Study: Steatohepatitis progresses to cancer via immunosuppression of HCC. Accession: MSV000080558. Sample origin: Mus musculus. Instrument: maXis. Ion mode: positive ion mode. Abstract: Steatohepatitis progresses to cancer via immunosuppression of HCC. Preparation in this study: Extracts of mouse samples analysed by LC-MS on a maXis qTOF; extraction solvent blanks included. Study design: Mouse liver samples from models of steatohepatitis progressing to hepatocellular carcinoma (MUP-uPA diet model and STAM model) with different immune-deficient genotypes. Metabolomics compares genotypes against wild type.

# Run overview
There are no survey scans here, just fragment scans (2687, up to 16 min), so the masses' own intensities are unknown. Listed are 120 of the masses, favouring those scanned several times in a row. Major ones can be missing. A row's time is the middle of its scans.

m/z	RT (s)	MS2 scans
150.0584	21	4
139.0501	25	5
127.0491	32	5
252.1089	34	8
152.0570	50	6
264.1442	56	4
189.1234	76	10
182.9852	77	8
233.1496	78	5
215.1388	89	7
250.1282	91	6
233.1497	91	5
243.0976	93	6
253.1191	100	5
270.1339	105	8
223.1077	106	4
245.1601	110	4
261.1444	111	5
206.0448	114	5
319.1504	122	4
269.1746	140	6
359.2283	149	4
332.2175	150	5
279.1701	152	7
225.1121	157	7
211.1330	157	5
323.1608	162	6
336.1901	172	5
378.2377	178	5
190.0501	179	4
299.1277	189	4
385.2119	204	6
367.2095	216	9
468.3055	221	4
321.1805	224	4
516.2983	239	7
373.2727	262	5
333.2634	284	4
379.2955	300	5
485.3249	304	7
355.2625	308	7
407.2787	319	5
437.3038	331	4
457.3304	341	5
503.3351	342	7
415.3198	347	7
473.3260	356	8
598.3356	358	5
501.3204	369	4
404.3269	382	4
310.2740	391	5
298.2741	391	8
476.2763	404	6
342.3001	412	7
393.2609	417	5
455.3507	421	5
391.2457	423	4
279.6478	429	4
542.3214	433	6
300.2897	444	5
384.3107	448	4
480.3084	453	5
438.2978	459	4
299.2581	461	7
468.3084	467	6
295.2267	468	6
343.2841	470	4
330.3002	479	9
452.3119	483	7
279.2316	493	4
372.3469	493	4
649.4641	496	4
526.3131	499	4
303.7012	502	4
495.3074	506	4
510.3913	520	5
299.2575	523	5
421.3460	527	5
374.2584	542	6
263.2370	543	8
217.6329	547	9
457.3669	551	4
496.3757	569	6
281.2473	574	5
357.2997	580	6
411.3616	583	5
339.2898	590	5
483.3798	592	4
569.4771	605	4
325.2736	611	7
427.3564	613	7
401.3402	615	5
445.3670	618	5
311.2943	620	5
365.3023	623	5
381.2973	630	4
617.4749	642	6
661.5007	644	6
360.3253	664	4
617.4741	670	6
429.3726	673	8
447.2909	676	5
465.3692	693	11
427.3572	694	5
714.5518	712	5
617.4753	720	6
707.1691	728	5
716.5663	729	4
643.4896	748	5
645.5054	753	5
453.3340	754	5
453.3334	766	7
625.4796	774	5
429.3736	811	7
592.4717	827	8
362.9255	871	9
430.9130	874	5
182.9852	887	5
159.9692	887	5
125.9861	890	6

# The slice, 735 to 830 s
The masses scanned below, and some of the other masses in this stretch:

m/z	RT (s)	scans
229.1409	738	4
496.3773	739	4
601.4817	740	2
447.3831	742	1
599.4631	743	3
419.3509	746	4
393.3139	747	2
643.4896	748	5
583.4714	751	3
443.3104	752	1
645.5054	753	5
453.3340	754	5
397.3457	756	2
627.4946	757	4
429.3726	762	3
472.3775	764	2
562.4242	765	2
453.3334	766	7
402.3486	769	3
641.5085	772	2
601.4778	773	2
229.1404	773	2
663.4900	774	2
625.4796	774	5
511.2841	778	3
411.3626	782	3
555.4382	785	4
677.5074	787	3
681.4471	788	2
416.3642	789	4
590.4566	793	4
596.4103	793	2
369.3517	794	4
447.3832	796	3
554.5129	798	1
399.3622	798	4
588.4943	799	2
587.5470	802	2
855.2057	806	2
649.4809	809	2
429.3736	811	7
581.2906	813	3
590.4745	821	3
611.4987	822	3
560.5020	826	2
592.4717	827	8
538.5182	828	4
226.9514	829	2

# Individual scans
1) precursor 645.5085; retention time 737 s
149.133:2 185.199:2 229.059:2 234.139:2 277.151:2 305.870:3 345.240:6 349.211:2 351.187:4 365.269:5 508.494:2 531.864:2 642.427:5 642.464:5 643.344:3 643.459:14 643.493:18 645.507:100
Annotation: Ion formula probably C40H69O6+.

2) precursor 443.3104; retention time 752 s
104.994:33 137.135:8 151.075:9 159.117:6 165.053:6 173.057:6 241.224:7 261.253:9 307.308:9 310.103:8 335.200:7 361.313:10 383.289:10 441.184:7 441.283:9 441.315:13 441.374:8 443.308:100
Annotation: Precursor loses C2H4O2 to 383.289. By mass alone: 159.117 C12H15+.

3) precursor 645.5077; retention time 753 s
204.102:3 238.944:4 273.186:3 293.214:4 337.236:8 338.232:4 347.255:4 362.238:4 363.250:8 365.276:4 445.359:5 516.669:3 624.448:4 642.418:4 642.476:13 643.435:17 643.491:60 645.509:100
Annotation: Ion formula probably C40H69O6+.

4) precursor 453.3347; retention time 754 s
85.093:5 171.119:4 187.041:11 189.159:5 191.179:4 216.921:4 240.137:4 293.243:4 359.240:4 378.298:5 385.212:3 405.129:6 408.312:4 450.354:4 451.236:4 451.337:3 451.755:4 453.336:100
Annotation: Ion formula probably C30H45O3+. This scan alone may not settle the call.

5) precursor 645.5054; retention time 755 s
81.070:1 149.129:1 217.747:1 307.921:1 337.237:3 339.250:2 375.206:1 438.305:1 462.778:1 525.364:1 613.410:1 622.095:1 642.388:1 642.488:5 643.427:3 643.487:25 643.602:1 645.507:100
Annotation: Ion formula probably C40H69O6+. This scan alone may not settle the call.

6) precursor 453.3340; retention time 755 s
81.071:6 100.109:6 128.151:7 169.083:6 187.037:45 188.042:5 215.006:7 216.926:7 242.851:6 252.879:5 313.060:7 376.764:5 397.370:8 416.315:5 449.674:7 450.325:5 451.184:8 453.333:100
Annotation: Ion formula probably C30H45O3+. This scan alone may not settle the call.

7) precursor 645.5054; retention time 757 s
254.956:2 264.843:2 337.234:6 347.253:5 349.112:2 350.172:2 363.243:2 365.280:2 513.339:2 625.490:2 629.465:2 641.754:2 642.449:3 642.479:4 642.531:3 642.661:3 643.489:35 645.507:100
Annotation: Ion formula probably C40H69O6+. This scan alone may not settle the call.

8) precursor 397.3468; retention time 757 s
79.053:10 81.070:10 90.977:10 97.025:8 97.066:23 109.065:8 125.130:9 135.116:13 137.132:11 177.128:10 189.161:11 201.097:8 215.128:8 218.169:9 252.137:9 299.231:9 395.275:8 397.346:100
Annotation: Ion formula probably C28H45O+. This scan alone may not settle the call.

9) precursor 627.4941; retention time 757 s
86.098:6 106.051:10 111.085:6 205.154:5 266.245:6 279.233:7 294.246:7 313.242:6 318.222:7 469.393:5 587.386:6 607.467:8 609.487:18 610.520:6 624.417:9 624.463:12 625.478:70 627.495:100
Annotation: The ion is C35H67N2O7+. This scan alone may not settle the call.

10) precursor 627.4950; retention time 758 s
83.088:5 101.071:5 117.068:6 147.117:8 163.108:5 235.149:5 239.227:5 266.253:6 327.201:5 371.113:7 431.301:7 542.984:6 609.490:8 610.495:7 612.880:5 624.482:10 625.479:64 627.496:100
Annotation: Ion formula probably C40H67O5+. This scan alone may not settle the call.

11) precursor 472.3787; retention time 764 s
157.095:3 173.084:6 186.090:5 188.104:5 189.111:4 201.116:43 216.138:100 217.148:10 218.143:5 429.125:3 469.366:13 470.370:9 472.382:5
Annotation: Ion formula probably C30H50NO3+. This scan alone may not settle the call. Estimated probability 0.86.
Peak formulas, by exact mass:
- m/z 472.382 C30H50NO3+ (precursor)
- m/z 216.138 C14H18NO+

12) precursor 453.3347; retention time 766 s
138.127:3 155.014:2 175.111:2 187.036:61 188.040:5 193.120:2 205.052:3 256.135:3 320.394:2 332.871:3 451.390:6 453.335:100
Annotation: Ion formula probably C30H45O3+. This scan alone may not settle the call.

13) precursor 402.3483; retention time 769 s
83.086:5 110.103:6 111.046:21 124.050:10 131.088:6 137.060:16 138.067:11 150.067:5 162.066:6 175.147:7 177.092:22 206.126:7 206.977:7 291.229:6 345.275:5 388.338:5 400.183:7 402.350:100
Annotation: By mass alone: 138.067 C6H8N3O+, 137.060 C8H9O2+.

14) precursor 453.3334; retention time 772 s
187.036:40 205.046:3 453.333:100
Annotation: Ranked ion formulas (unconfirmed): C23H50O6P+, score 0.51. Top candidate: [M+H]+ of C23H49O6P.

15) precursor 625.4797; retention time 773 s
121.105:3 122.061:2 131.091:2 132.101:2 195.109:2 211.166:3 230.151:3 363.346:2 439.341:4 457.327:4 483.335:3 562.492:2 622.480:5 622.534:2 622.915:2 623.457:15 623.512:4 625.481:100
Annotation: Ion formula probably C38H66NaO5+. Another ion of the same compound would help confirm this.

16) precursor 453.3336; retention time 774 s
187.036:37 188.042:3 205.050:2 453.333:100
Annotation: Ranked ion formulas (unconfirmed): C23H50O6P+, score 0.32.

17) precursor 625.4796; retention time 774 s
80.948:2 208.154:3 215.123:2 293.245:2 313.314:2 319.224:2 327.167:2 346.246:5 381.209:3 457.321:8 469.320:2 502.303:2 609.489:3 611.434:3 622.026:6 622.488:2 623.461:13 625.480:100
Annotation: Ion formula probably C38H66NaO5+. Another ion of the same compound would help confirm this.

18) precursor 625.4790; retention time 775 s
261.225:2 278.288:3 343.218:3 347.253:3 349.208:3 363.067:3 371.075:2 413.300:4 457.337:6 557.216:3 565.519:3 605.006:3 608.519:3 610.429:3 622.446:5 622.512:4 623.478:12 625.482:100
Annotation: Ion formula probably C38H66NaO5+. Another ion of the same compound would help confirm this.

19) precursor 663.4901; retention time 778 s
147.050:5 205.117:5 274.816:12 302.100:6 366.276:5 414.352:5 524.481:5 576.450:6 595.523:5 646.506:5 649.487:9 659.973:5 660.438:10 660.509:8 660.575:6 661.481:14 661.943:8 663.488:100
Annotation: Ion formula probably C36H68N2NaO7+. Another ion of the same compound would help confirm this.

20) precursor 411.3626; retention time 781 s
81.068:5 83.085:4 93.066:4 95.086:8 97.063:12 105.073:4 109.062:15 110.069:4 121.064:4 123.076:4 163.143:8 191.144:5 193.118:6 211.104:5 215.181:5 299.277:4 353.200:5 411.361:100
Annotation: Ion formula probably C29H47O+. This scan alone may not settle the call.

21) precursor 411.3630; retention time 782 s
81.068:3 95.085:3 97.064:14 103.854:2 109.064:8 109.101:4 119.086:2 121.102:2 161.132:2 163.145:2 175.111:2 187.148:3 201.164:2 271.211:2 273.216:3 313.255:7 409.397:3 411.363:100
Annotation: Ion formula probably C29H47O+. This scan alone may not settle the call.

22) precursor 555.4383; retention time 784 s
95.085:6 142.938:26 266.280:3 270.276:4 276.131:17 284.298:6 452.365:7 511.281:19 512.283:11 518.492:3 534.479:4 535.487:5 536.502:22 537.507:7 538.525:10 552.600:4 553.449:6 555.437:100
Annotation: By mass alone: 95.085 C7H11+.

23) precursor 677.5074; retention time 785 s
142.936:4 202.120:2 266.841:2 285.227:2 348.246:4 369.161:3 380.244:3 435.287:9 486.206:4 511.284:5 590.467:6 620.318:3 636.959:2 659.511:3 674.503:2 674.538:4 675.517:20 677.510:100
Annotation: The ion is C37H70N2NaO7+. Another ion of the same compound would help confirm this.

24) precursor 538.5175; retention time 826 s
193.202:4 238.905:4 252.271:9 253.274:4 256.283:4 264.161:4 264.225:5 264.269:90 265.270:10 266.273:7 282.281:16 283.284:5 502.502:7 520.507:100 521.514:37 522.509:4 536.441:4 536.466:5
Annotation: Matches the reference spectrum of Cer 18:1;O2/16:0: C34H67NO3, ion [M+H]+. Belongs to ceramide.
Peak formulas, by exact mass:
- m/z 520.507 C34H66NO2+
- m/z 264.269 C18H34N+

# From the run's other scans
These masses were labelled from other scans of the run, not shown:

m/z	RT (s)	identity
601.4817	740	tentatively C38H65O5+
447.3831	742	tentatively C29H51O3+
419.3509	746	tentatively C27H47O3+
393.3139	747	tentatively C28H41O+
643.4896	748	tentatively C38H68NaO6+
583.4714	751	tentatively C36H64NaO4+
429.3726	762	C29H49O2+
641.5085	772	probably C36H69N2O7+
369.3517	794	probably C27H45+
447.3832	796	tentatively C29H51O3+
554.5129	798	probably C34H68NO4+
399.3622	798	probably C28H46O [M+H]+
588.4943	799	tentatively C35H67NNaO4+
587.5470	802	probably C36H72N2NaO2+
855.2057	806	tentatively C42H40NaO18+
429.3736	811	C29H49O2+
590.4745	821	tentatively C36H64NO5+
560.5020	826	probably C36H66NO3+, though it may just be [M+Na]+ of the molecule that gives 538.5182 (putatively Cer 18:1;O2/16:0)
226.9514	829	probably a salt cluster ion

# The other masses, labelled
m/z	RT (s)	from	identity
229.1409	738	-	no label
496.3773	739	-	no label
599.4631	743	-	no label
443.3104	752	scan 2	no label
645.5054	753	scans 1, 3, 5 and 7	tentatively C40H69O6+
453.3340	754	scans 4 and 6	tentatively C30H45O3+
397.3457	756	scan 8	tentatively C28H45O+
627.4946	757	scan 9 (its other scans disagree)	probably C35H67N2O7+
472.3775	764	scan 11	tentatively C30H50NO3+
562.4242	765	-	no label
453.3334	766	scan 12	tentatively C30H45O3+
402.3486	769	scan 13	no label
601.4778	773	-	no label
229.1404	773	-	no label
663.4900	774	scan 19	tentatively C36H68N2NaO7+
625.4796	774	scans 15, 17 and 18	tentatively C38H66NaO5+
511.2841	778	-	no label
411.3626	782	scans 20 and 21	tentatively C29H47O+
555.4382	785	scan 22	no label
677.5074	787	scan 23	probably C37H70N2NaO7+
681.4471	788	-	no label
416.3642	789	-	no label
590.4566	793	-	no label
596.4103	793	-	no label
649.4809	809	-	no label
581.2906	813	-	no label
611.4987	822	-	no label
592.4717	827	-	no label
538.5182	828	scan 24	putatively Cer 18:1;O2/16:0, C34H67NO3 [M+H]+